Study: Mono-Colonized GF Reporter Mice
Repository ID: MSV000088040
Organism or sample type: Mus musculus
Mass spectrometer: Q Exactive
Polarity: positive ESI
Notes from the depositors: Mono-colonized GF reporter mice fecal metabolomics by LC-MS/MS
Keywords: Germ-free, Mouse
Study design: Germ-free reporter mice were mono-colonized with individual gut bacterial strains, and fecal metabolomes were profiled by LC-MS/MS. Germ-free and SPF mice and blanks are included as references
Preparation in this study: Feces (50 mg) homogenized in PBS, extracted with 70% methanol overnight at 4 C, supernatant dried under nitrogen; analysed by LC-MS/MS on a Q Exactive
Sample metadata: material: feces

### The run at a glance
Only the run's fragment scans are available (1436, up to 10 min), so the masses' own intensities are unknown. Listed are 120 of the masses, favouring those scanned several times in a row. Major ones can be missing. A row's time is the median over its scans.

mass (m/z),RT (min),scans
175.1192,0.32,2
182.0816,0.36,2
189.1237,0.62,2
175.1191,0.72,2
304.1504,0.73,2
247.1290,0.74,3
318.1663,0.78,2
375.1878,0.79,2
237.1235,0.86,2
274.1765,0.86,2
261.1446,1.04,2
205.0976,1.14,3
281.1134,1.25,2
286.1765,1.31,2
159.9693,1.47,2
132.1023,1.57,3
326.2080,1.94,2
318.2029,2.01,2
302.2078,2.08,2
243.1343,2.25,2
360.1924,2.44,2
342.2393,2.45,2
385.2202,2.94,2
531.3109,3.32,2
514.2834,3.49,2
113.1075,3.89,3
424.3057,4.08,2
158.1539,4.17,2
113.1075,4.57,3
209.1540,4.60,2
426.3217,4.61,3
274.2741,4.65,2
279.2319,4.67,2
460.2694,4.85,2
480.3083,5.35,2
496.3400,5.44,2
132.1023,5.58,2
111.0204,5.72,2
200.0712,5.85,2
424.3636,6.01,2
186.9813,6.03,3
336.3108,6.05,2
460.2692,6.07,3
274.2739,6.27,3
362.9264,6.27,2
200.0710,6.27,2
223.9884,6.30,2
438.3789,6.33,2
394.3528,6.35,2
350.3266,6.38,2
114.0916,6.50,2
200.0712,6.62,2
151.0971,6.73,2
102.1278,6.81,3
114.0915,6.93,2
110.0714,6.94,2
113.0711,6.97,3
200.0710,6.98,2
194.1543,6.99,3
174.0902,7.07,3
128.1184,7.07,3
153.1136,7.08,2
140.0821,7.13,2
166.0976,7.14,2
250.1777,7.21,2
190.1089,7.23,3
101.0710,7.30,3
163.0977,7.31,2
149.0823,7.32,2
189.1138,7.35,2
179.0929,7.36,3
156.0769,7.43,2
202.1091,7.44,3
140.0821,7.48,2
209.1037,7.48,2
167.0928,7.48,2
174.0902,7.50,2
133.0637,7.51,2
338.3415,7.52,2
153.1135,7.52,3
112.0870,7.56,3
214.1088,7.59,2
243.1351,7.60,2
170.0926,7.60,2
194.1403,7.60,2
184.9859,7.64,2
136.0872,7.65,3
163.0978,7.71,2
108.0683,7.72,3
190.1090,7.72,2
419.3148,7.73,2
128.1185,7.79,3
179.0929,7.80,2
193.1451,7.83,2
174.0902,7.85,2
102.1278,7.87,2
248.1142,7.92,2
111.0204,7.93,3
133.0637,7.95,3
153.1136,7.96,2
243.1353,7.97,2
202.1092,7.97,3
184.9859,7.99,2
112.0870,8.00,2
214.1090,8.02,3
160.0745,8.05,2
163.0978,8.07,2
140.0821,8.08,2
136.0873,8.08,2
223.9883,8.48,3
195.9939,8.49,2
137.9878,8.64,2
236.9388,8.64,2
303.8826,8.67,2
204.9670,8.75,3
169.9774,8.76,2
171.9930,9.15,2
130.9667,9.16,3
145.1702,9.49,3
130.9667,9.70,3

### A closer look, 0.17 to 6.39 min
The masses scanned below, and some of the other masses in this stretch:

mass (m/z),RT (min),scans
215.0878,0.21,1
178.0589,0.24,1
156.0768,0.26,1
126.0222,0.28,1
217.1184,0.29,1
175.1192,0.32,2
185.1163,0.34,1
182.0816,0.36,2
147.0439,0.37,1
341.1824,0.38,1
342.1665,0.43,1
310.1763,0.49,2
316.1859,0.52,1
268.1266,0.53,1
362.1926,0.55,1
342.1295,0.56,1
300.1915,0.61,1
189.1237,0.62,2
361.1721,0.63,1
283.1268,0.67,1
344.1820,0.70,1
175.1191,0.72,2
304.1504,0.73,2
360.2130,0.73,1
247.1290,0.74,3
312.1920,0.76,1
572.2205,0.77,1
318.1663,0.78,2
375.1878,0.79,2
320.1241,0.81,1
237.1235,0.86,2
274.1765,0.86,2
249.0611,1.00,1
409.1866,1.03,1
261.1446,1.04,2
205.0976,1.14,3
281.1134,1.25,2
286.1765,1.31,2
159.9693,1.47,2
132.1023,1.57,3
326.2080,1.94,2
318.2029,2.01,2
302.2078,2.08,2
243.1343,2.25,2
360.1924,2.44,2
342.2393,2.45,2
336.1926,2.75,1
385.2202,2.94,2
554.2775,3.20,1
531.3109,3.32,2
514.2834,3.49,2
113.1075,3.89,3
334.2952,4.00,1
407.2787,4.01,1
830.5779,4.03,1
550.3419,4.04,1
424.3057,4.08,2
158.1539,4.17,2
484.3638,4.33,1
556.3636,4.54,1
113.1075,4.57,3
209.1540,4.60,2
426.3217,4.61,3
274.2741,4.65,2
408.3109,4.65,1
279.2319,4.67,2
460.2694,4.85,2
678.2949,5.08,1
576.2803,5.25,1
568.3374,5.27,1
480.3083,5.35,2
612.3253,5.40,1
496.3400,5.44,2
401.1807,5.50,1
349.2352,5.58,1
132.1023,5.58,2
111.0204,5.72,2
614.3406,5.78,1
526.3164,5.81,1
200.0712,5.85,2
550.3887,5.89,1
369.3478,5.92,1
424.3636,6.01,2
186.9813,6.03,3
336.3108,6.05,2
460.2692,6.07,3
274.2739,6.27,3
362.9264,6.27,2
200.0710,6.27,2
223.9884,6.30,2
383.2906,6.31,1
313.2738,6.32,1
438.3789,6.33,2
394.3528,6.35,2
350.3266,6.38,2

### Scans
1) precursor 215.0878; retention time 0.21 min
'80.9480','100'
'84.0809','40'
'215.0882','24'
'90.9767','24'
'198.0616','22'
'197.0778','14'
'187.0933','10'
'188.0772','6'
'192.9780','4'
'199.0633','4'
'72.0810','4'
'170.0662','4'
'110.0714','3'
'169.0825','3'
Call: Mass differences fit NH3 to 198.0616, H2O to 197.0778, CO to 187.0933. No confident formula. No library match.

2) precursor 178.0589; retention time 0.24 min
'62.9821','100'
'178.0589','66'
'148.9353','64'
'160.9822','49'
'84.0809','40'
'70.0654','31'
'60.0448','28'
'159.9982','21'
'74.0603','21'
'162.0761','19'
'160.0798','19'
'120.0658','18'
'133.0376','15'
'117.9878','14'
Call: The ion is C6H9N3NaO2+. Another ion of the same compound would help confirm this. Much of the strong signal is not assigned to this ion.

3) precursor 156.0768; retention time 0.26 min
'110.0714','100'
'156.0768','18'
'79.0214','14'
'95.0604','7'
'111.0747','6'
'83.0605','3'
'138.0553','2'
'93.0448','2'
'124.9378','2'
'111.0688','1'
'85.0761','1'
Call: [M+H]+ of C6H9N3O2, probably histidine, NC(Cc1c[nH]cn1)C(=O)O. Confidence 0.90. Class: Carboxylic acids and derivatives.
Chance of each structure for C6H9N3O2 [M+H]+:
- histidine, NC(Cc1c[nH]cn1)C(=O)O: 0.90
- other: 0.10
Peaks:
- 95.0604: C5H7N2+
- 110.0714: C5H8N3+ histidine immonium
- 156.0768: C6H10N3O2+ precursor

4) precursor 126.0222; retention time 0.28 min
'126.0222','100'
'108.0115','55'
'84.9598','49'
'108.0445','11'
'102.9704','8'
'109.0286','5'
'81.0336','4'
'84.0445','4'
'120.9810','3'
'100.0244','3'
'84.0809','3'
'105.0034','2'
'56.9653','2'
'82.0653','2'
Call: [M+H]+ of C2H7NO3S; best candidate, uncertain: Taurine, NCCS(=O)(=O)O.

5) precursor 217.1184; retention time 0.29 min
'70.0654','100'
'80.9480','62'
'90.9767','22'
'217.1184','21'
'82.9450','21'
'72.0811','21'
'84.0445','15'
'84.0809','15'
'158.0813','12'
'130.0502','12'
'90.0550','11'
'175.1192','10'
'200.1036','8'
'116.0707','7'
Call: Ion C9H17N2O4+, likely [M+H]+ of C9H16N2O4; structure open. Confidence 0.81. Class: Carboxylic acids and derivatives.
Chance of each structure for C9H16N2O4 [M+H]+:
- prolylthreonine, CC(O)C(NC(=O)C1CCCN1)C(=O)O: 0.16
- other: 0.84
Peaks:
- 70.0654: C4H8N+
- 72.0811: C4H10N+
- 84.0445: C4H6NO+
- 84.0809: C5H10N+
- 90.0550: C3H8NO2+
- 116.0707: C5H10NO2+
- 130.0502: C5H8NO3+
- 158.0813: C7H12NO3+
- 217.1184: C9H17N2O4+ precursor

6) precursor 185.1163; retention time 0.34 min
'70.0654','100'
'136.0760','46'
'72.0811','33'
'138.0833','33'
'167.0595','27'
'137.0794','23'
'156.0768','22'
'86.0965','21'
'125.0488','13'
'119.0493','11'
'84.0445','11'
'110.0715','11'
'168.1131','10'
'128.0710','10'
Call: Small ions: 168.1131 C8H14N3O+, 156.0768 C6H10N3O2+, 128.0710 C6H10NO2+, 110.0715 C5H8N3+. No confident formula. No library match.

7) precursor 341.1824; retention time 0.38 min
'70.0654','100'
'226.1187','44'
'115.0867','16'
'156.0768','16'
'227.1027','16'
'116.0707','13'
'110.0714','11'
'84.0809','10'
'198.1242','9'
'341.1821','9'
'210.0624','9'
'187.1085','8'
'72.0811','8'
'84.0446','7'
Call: Tentatively Pro-Gln-Pro, NC(=O)CCC(NC(=O)C1CCCN1)C(=O)N1CCCC1C(=O)O or a related isomer (C15H24N4O5, [M+H]+). Confidence 0.60.
Peaks:
- 70.0654: C4H8N+
- 72.0811: C4H10N+
- 84.0446: C4H6NO+
- 84.0809: C5H10N+
- 110.0714: C5H8N3+
- 115.0867: C5H11N2O+
- 116.0707: C5H10NO2+
- 156.0768: C6H10N3O2+
- 187.1085: C8H15N2O3+
- 198.1242: C9H16N3O2+
- 226.1187: C10H16N3O3+
- 227.1027: C10H15N2O4+
- 341.1821: C15H25N4O5+ precursor

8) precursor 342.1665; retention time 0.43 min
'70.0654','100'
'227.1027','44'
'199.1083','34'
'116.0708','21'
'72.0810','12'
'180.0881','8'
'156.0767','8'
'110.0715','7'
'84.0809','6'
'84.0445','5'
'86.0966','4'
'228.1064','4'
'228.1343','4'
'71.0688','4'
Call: [M+H]+ of C15H23N3O6; probably Pro-Glu-Pro, O=C(O)CCC(NC(=O)C1CCCN1)C(=O)N1CCCC1C(=O)O or a near isomer. Confidence 0.72. Class: Polypeptides.
Peaks:
- 70.0654: C4H8N+
- 72.0810: C4H10N+
- 84.0445: C4H6NO+
- 84.0809: C5H10N+
- 86.0966: C5H12N+
- 110.0715: C5H8N3+
- 116.0708: C5H10NO2+
- 156.0767: C6H10N3O2+
- 199.1083: C9H15N2O3+
- 227.1027: C10H15N2O4+

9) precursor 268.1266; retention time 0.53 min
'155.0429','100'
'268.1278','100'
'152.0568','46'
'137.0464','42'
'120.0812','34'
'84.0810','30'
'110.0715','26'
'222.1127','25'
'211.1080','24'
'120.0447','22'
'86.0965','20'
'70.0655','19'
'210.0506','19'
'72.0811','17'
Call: Ion C10H19N3NaO4+, likely [M+Na]+ of C10H19N3O4; structure open. Another ion of the same compound would help confirm this. Confidence 0.78.
Peaks:
- 70.0655: C4H8N+
- 72.0811: C4H10N+
- 84.0810: C5H10N+
- 86.0965: C5H12N+
- 110.0715: C5H8N3+
- 120.0447: C7H6NO+
- 120.0812: C8H10N+
- 137.0464: C7H7NO2+•
- 155.0429: C4H8N2NaO3+
- 211.1080: C10H15N2O3+
- 268.1278: C10H19N3NaO4+ precursor

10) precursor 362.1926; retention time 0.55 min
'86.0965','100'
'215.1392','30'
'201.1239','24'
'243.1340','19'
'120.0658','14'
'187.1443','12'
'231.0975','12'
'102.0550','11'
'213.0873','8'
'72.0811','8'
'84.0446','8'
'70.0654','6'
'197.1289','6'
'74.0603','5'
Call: Ion C15H28N3O7+, likely [M+H]+ of C15H27N3O7; structure open. Confidence 0.98. Class: Polypeptides.
Chance of each structure for C15H27N3O7 [M+H]+:
- Leu-Glu-Thr, CC(C)CC(N)C(=O)NC(CCC(=O)O)C(=O)NC(C(=O)O)C(C)O: 0.09
- Ile-Glu-Thr, CCC(C)C(N)C(=O)NC(CCC(=O)O)C(=O)NC(C(=O)O)C(C)O: 0.05
- Leu-Thr-Glu, CC(C)CC(N)C(=O)NC(C(=O)NC(CCC(=O)O)C(=O)O)C(C)O: 0.04
- other: 0.82
Peaks:
- 70.0654: C4H8N+
- 72.0811: C4H10N+
- 74.0603: C3H8NO+
- 84.0446: C4H6NO+
- 86.0965: C5H12N+
- 102.0550: C4H8NO2+
- 120.0658: C4H10NO3+
- 187.1443: C9H19N2O2+
- 197.1289: C10H17N2O2+
- 201.1239: C9H17N2O3+
- 213.0873: C9H13N2O4+
- 215.1392: C10H19N2O3+
- 231.0975: C9H15N2O5+
- 243.1340: C11H19N2O4+

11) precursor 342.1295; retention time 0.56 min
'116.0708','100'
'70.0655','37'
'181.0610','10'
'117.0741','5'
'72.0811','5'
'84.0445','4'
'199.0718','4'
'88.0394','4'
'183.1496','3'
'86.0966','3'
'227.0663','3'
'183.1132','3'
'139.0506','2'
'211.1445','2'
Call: Ion C14H20N3O7+, likely [M+H]+ of C14H19N3O7; structure open. Confidence 0.89.
Chance of each structure:
- O=C(O)CC(NC(=O)C1CCC(=O)N1)C(=O)N1CCCC1C(=O)O as [M+H]+ (in silico): 0.21
- Glu-Asp-Pro, NC(CCC(=O)O)C(=O)NC(CC(=O)O)C(=O)N1CCCC1C(=O)O as [M+H-H2O]+: 0.03
- other: 0.76
Peaks:
- 70.0655: C4H8N+
- 72.0811: C4H10N+
- 116.0708: C5H10NO2+
- 181.0610: C8H9N2O3+

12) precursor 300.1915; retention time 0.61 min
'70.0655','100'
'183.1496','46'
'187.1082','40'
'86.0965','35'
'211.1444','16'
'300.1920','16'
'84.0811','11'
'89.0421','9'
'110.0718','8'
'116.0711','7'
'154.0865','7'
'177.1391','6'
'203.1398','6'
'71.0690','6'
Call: Ion C14H26N3O4+, likely [M+H]+ of C14H25N3O4; structure open. Confidence 0.95.
Chance of each structure for C14H25N3O4 [M+H]+:
- Ile-Pro-Ala, CCC(C)C(N)C(=O)N1CCCC1C(=O)NC(C)C(=O)O: 0.16
- Leu-Pro-Ala, CC(C)CC(N)C(=O)N1CCCC1C(=O)NC(C)C(=O)O: 0.11
- other: 0.73
Peaks:
- 70.0655: C4H8N+
- 84.0811: C5H10N+
- 86.0965: C5H12N+
- 110.0718: C5H8N3+
- 116.0711: C5H10NO2+
- 154.0865: C8H12NO2+
- 177.1391: C11H17N2+
- 183.1496: C10H19N2O+
- 187.1082: C8H15N2O3+
- 203.1398: C9H19N2O3+
- 211.1444: C11H19N2O2+
- 300.1920: C14H26N3O4+ precursor

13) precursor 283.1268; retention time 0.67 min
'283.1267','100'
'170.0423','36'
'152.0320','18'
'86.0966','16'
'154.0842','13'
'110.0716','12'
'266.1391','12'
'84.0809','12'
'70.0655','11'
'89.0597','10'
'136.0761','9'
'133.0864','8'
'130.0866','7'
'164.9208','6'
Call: Ion C11H20N2NaO5+, likely [M+Na]+ of C11H20N2O5; structure open. Confidence 0.89. Class: Carboxylic acids and derivatives. Another ion of the same compound would help confirm this.
Peaks:
- 70.0655: C4H8N+
- 84.0809: C5H10N+
- 86.0966: C5H12N+
- 89.0597: C4H9O2+
- 130.0866: C6H12NO2+
- 133.0864: C6H13O3+
- 136.0761: C8H10NO+
- 152.0320: C5H7NNaO3+
- 154.0842: C6H13NNaO2+
- 170.0423: C5H9NNaO4+
- 283.1267: C11H20N2NaO5+ precursor

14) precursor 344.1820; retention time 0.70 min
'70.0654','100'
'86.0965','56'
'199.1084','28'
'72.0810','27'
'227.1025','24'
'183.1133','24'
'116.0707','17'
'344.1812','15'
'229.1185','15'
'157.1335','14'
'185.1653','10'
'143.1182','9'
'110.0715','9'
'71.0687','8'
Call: Ion formula probably C15H26N3O6+. Confidence 0.66.
Chance of each structure for C15H25N3O6 [M+H]+:
- Pro-Glu-Val, CC(C)C(NC(=O)C(CCC(=O)O)NC(=O)C1CCCN1)C(=O)O: 0.13
- Asp-Leu-Pro, CC(C)CC(NC(=O)C(N)CC(=O)O)C(=O)N1CCCC1C(=O)O: 0.05
- Leu-Asp-Pro, CC(C)CC(N)C(=O)NC(CC(=O)O)C(=O)N1CCCC1C(=O)O: 0.05
- other: 0.77
Peaks:
- 70.0654: C4H8N+
- 72.0810: C4H10N+
- 86.0965: C5H12N+
- 110.0715: C5H8N3+
- 116.0707: C5H10NO2+
- 143.1182: C7H15N2O+
- 157.1335: C8H17N2O+
- 183.1133: C9H15N2O2+
- 185.1653: C10H21N2O+
- 199.1084: C9H15N2O3+
- 227.1025: C10H15N2O4+
- 229.1185: C10H17N2O4+
- 344.1812: C15H26N3O6+ precursor

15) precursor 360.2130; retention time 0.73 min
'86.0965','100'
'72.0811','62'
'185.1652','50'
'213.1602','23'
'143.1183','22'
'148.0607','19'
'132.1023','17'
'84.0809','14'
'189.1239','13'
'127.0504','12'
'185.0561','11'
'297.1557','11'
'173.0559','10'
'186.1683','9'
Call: Ion C16H30N3O6+, likely [M+H]+ of C16H29N3O6; structure open. Confidence 0.94. Class: Polypeptides.
Chance of each structure for C16H29N3O6 [M+H]+:
- Val-Ile-Glu, CCC(C)C(NC(=O)C(N)C(C)C)C(=O)NC(CCC(=O)O)C(=O)O: 0.06
- Leu-Val-Glu, CC(C)CC(N)C(=O)NC(C(=O)NC(CCC(=O)O)C(=O)O)C(C)C: 0.04
- Ile-Val-Glu, CCC(C)C(N)C(=O)NC(C(=O)NC(CCC(=O)O)C(=O)O)C(C)C: 0.04
- other: 0.86
Peaks:
- 72.0811: C4H10N+
- 84.0809: C5H10N+
- 86.0965: C5H12N+
- 127.0504: C5H7N2O2+
- 132.1023: C6H14NO2+
- 143.1183: C7H15N2O+
- 148.0607: C5H10NO4+
- 173.0559: C6H9N2O4+
- 185.0561: C7H9N2O4+
- 185.1652: C10H21N2O+
- 189.1239: C8H17N2O3+
- 213.1602: C11H21N2O2+

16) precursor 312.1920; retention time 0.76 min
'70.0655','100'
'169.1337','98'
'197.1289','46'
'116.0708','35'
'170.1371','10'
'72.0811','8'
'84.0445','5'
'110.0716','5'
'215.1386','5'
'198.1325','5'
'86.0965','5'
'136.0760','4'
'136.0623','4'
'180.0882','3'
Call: Tentatively Pro-Val-Pro, CC(C)C(NC(=O)C1CCCN1)C(=O)N1CCCC1C(=O)O or a related isomer (C15H25N3O4, [M+H]+). Confidence 0.62. Class: Carboxylic acids and derivatives.
Peaks:
- 70.0655: C4H8N+
- 72.0811: C4H10N+
- 84.0445: C4H6NO+
- 86.0965: C5H12N+
- 110.0716: C5H8N3+
- 116.0708: C5H10NO2+
- 169.1337: C9H17N2O+
- 197.1289: C10H17N2O2+
- 215.1386: C10H19N2O3+

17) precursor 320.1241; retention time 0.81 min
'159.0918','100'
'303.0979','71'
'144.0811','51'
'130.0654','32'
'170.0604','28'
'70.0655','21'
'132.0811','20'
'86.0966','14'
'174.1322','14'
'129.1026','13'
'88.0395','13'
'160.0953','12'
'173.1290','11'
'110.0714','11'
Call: Tentatively Tryptophyl-Aspartate, NC(Cc1c[nH]c2ccccc12)C(=O)NC(CC(=O)O)C(=O)O or a related isomer (C15H17N3O5, [M+H]+). Confidence 0.69. Class: Carboxylic acids and derivatives.
Peaks:
- 70.0655: C4H8N+
- 86.0966: C5H12N+
- 88.0395: C3H6NO2+
- 110.0714: C5H8N3+
- 129.1026: C6H13N2O+
- 130.0654: C9H8N+
- 132.0811: C9H10N+
- 144.0811: C10H10N+
- 159.0918: C10H11N2+
- 170.0604: C11H8NO+
- 303.0979: C15H15N2O5+

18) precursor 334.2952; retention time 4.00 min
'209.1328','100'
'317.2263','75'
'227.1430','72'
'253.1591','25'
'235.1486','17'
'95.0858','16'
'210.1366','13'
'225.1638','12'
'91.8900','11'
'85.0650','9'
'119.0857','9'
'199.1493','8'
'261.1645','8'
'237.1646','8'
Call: Small ions: 119.0857 C9H11+, 95.0858 C7H11+, 85.0650 C5H9O+. No confident formula. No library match.

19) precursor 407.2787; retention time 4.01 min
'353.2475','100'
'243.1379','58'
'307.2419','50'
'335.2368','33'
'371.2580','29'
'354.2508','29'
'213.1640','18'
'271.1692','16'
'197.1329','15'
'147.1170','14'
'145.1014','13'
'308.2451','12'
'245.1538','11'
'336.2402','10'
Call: [M+H]+, C24H38O5, C1CC2(C)C(CC1O)CC(O)C1C2CC(=O)C2(C)C(C(C)CCC(=O)O)CCC12, 3-alpha-7-beta-12-keto [level 2]. Compound class: Lipids and lipid-like molecules / Steroids and steroid derivatives.
Peaks:
- 145.1014: C11H13+
- 147.1170: C11H15+
- 197.1329: C15H17+
- 213.1640: C16H21+
- 245.1538: C16H21O2+
- 307.2419: C23H31+
- 335.2368: C24H31O+
- 353.2475: C24H33O2+
- 371.2580: C24H35O3+

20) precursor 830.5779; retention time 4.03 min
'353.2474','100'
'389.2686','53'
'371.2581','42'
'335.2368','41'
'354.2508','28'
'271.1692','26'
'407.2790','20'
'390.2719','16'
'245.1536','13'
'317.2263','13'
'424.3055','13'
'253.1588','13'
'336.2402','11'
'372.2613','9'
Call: Elutes with scan 19, and together they fit one molecule, C24H38O5, as [M+H]+ there and [2M+NH4]+ here. Without that clue: [2M+NH4]+ of C24H38O5; probably 3-Dehydrocholic acid, CC(CCC(=O)O)C1CCC2C3C(O)CC4CC(=O)CCC4(C)C3CC(O)C12C or a near isomer. Confidence 0.75. Class: Steroids and steroid derivatives. Another ion of the same compound would help confirm this.
Peaks:
- 245.1536: C16H21O2+
- 253.1588: C18H21O+
- 271.1692: C18H23O2+
- 317.2263: C24H29+
- 335.2368: C24H31O+
- 353.2474: C24H33O2+
- 371.2581: C24H35O3+
- 389.2686: C24H37O4+
- 407.2790: C24H39O5+
- 424.3055: C24H42NO5+

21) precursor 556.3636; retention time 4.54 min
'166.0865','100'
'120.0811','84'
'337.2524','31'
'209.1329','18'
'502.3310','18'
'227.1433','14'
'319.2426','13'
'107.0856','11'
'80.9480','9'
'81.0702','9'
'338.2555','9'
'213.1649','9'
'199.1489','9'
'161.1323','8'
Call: [M+H]+ of C33H49NO6; best candidate, uncertain: Phe-CA, CC(CCC(=O)NC(Cc1ccccc1)C(=O)O)C1CCC2C3C(O)CC4CC(O)CCC4(C)C3CC(O)C12C. Confidence 0.50. Class: Steroids and steroid derivatives.
Chance of each structure for C33H49NO6 [M+H]+:
- Phe-CA, CC(CCC(=O)NC(Cc1ccccc1)C(=O)O)C1CCC2C3C(O)CC4CC(O)CCC4(C)C3CC(O)C12C: 0.50
- other: 0.50
Peaks:
- 81.0702: C6H9+
- 107.0856: C8H11+
- 120.0811: C8H10N+
- 161.1323: C12H17+
- 166.0865: C9H12NO2+
- 199.1489: C15H19+
- 209.1329: C16H17+
- 213.1649: C16H21+
- 227.1433: C16H19O+
- 319.2426: C24H31+
- 337.2524: C24H33O+
- 502.3310: C33H44NO3+

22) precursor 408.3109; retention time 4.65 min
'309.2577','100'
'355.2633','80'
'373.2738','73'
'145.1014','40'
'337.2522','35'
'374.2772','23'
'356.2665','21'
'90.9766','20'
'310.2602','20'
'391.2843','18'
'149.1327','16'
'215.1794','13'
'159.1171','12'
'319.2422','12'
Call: [M+NH4]+ of C24H38O4; best candidate, uncertain: 12-Ketolithocholic acid, CC(CCC(=O)O)C1CCC2C3CCC4CC(O)CCC4(C)C3CC(=O)C12C. Confidence 0.57. Class: Steroids and steroid derivatives.
Chance of each structure for C24H38O4 [M+NH4]+:
- 12-Ketolithocholic acid, CC(CCC(=O)O)C1CCC2C3CCC4CC(O)CCC4(C)C3CC(=O)C12C: 0.57
- 7beta-Hydroxy-12-oxo-5beta-cholan-24-oic Acid, CC(CCC(=O)O)C1CCC2C3C(O)CC4CCCCC4(C)C3CC(=O)C12C: 0.07
- 3a,7k-chenodeoxy-cholic-acid, CC(CCC(=O)O)C1CCC2C3C(=O)CC4CC(O)CCC4(C)C3CCC12C: 0.06
- other: 0.30
Peaks:
- 145.1014: C11H13+
- 149.1327: C11H17+
- 159.1171: C12H15+
- 215.1794: C16H23+
- 309.2577: C23H33+
- 319.2422: C24H31+
- 337.2522: C24H33O+
- 355.2633: C24H35O2+
- 373.2738: C24H37O3+
- 391.2843: C24H39O4+

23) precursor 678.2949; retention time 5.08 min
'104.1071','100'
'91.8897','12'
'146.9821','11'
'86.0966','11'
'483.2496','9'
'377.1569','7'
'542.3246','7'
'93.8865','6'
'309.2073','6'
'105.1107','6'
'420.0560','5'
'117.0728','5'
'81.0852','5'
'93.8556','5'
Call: Small ions: 104.1071 C5H14NO+, 86.0966 C5H12N+. Tentative formulas, best first: C34H48NO11S+ 0.37. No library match.

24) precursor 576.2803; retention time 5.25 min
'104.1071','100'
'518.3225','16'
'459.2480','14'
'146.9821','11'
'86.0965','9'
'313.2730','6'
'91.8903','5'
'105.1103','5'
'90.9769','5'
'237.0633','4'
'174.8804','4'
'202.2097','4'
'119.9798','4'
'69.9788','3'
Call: Small ions: 104.1071 C5H14NO+, 86.0965 C5H12N+. No confident formula. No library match.

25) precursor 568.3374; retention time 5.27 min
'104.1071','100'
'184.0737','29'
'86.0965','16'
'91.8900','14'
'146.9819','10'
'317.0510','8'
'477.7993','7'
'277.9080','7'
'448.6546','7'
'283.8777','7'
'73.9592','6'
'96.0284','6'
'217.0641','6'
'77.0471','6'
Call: Ion formula probably C28H52NNaO7P+. Confidence 0.77. Class: Glycerophospholipids.
Peaks:
- 86.0965: C5H12N+
- 96.0284: CH6NO4+
- 104.1071: C5H14NO+
- 146.9819: C2H5NaO4P+

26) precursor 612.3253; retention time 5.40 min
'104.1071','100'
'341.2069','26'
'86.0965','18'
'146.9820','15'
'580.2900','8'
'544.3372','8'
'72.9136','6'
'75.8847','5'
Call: Small ions: 104.1071 C5H14NO+, 86.0965 C5H12N+. No confident formula. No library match.

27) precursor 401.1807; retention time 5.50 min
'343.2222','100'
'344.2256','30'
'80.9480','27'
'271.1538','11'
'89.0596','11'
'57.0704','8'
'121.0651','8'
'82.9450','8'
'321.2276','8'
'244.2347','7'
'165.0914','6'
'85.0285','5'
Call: Small ions: 165.0914 C10H13O2+, 121.0651 C8H9O+, 89.0596 C4H9O2+, 85.0285 C4H5O2+, 57.0704 C4H9+. No confident formula. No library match.

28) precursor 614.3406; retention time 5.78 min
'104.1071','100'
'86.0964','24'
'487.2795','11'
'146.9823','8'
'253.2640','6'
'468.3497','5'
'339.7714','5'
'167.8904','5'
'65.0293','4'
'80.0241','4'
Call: Small ions: 104.1071 C5H14NO+, 86.0964 C5H12N+. No confident formula. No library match.

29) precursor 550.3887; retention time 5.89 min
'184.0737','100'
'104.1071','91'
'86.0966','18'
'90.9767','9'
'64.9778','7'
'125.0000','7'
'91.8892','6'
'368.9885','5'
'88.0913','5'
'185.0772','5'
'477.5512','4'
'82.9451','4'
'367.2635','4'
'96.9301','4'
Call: [M+H]+ of LPC 20:1, C28H56NO7P (rule-based lipid annotation).
Peaks:
- 86.0966: C5H12N+
- 104.1071: C5H14NO+
- 125.0000: C2H6O4P+
- 184.0737: C5H15NO4P+

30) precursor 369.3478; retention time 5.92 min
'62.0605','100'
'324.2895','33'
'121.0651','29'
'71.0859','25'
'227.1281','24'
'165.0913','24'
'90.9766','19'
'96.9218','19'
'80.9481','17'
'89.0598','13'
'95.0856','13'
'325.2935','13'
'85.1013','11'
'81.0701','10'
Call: Ion formula probably C22H45N2O2+. Confidence 0.58.
Peaks:
- 62.0605: C2H8NO+
- 71.0859: C5H11+
- 81.0701: C6H9+
- 85.1013: C6H13+
- 95.0856: C7H11+
- 121.0651: C8H9O+
- 165.0913: C10H13O2+
- 324.2895: C20H38NO2+

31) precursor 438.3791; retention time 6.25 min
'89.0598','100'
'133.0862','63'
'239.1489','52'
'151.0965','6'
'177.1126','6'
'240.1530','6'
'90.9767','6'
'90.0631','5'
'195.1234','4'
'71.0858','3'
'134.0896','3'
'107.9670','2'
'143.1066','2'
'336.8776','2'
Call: Ion C23H52NO6+, likely [M+NH4]+ of C23H48O6; structure open. Confidence 0.90. Class: Organooxygen compounds.
Chance of each structure for C23H48O6 [M+NH4]+:
- 2-[2-[2-[2-(2-tridecoxyethoxy)ethoxy]ethoxy]ethoxy]ethanol, CCCCCCCCCCCCCOCCOCCOCCOCCOCCO: 0.13
- CCCCCCCCCCCC(C)OCCOCCOCCOCCOCCO (in silico): 0.08
- CCCCCCCC(CCCCC)OCCOCCOCCOCCOCCO: 0.03
- other: 0.76
Peaks:
- 151.0965: C6H15O4+
- 239.1489: C10H23O6+

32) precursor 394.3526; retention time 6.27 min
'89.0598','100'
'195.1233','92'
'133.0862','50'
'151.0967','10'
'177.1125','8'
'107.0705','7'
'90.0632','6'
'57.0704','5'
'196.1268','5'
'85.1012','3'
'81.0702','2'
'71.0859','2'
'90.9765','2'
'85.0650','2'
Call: Ion C21H48NO5+, likely [M+NH4]+ of C21H44O5; structure open. Confidence 0.98. Class: Organooxygen compounds.
Chance of each structure for C21H44O5 [M+NH4]+:
- 2-[2-[2-(2-tridecoxyethoxy)ethoxy]ethoxy]ethanol, CCCCCCCCCCCCCOCCOCCOCCOCCO: 0.13
- 2-[2-[2-(2-tridecan-7-yloxyethoxy)ethoxy]ethoxy]ethanol, CCCCCCC(CCCCCC)OCCOCCOCCOCCO: 0.06
- CCCCCCCCCCCC(C)OCCOCCOCCOCCO (in silico): 0.04
- other: 0.77
Peaks:
- 57.0704: C4H9+
- 107.0705: C4H11O3+
- 151.0967: C6H15O4+
- 195.1233: C8H19O5+

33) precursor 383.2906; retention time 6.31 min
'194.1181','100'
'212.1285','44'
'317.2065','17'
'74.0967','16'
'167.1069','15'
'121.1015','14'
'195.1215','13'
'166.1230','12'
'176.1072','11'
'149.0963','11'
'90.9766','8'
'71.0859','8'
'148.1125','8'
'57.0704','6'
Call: Ion C21H39N2O4+, likely [M+NH4]+ of C21H35NO4; structure open. Confidence 0.88.
Peaks:
- 57.0704: C4H9+
- 71.0859: C5H11+
- 74.0967: C4H12N+
- 121.1015: C9H13+
- 148.1125: C10H14N+
- 149.0963: C10H13O+
- 166.1230: C10H16NO+
- 167.1069: C10H15O2+
- 176.1072: C11H14NO+
- 194.1181: C11H16NO2+
- 212.1285: C11H18NO3+

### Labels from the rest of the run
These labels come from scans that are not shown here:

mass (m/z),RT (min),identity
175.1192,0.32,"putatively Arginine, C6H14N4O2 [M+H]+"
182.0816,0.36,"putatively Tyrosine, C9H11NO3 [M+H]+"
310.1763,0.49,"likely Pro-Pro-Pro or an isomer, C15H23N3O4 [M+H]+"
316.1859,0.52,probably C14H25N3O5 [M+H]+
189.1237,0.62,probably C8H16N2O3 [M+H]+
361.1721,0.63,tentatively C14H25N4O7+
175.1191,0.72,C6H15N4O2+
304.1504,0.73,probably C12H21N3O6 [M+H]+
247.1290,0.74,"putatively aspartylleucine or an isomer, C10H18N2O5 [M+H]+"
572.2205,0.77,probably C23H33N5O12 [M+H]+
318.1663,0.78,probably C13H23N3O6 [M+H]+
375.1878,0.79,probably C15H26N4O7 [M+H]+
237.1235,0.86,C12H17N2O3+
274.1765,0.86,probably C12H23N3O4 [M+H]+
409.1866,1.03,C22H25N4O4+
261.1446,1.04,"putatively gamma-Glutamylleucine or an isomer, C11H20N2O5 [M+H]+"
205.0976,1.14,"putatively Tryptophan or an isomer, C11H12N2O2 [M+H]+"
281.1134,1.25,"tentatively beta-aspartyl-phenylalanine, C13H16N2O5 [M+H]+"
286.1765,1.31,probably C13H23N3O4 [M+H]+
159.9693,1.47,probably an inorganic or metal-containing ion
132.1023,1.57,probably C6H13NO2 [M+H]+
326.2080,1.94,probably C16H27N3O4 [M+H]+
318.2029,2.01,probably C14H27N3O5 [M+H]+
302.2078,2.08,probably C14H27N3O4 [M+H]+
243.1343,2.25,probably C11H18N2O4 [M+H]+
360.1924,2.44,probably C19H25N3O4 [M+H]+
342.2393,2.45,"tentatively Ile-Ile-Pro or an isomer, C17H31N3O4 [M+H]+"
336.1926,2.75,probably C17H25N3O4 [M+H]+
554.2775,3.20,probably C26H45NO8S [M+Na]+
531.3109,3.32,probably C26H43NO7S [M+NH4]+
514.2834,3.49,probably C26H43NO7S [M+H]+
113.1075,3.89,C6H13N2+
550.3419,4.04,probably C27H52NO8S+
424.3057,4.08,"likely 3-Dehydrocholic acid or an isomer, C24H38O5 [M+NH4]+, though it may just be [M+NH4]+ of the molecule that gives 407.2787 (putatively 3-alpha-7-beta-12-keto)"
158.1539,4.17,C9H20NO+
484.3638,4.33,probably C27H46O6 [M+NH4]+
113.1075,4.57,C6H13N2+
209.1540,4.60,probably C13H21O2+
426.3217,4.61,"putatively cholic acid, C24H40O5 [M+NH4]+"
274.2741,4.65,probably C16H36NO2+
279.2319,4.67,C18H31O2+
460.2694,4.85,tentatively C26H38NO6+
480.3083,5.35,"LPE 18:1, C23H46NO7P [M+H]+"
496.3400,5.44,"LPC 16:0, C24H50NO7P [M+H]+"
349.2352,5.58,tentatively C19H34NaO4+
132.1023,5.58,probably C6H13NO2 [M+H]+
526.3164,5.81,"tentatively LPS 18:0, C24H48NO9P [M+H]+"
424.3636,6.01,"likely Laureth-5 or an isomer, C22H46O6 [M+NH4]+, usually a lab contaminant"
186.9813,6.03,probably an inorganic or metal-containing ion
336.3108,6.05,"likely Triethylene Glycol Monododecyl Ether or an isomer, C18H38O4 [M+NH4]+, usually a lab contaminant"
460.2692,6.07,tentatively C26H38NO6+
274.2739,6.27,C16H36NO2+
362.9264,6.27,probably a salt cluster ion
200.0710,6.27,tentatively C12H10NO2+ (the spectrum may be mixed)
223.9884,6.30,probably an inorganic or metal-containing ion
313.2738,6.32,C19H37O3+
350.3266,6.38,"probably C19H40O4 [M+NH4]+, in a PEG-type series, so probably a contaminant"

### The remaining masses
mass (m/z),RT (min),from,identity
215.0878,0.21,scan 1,not assigned
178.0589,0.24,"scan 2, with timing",probably [M+Na]+ of the molecule that gives 156.0768 (likely histidine)
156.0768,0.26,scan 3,"likely histidine, C6H9N3O2 [M+H]+"
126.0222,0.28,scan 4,"tentatively Taurine, C2H7NO3S [M+H]+"
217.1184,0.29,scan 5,probably C9H16N2O4 [M+H]+
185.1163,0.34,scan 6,not assigned
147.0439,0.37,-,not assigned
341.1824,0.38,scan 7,"tentatively Pro-Gln-Pro or an isomer, C15H24N4O5 [M+H]+"
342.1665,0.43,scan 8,"likely Pro-Glu-Pro or an isomer, C15H23N3O6 [M+H]+"
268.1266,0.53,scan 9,probably C10H19N3O4 [M+Na]+
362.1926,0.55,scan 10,probably C15H27N3O7 [M+H]+
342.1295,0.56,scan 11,probably C14H19N3O7 [M+H]+
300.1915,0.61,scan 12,probably C14H25N3O4 [M+H]+
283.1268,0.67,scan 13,probably C11H20N2O5 [M+Na]+
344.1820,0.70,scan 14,tentatively C15H26N3O6+
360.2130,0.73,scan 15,probably C16H29N3O6 [M+H]+
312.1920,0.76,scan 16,"tentatively Pro-Val-Pro or an isomer, C15H25N3O4 [M+H]+"
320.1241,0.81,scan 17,"tentatively Tryptophyl-Aspartate or an isomer, C15H17N3O5 [M+H]+"
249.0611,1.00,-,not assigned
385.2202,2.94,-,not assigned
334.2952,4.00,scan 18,not assigned
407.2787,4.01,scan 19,"putatively 3-alpha-7-beta-12-keto, C24H38O5 [M+H]+"
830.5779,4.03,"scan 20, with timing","likely 3-Dehydrocholic acid or an isomer, C24H38O5 [2M+NH4]+, though it may just be [2M+NH4]+ of the molecule that gives 407.2787 (putatively 3-alpha-7-beta-12-keto)"
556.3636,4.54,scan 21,"tentatively Phe-CA, C33H49NO6 [M+H]+"
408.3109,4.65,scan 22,"tentatively 12-Ketolithocholic acid, C24H38O4 [M+NH4]+"
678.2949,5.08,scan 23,not assigned
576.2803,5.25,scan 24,not assigned
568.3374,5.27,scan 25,tentatively C28H52NNaO7P+
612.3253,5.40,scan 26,not assigned
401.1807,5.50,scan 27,not assigned
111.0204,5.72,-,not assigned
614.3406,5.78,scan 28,not assigned
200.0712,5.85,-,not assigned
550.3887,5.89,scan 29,"LPC 20:1, C28H56NO7P [M+H]+"
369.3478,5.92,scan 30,tentatively C22H45N2O2+
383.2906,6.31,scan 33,probably C21H35NO4 [M+NH4]+
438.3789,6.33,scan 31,"probably C23H48O6 [M+NH4]+, in a PEG-type series, so probably a contaminant"
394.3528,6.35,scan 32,"probably C21H44O5 [M+NH4]+, in a PEG-type series, so probably a contaminant"

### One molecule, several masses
- At 0.26 min, 2 masses probably come from one molecule, likely histidine (C6H9N3O2): 156.0768 [M+H]+ and 178.0589 [M+Na]+.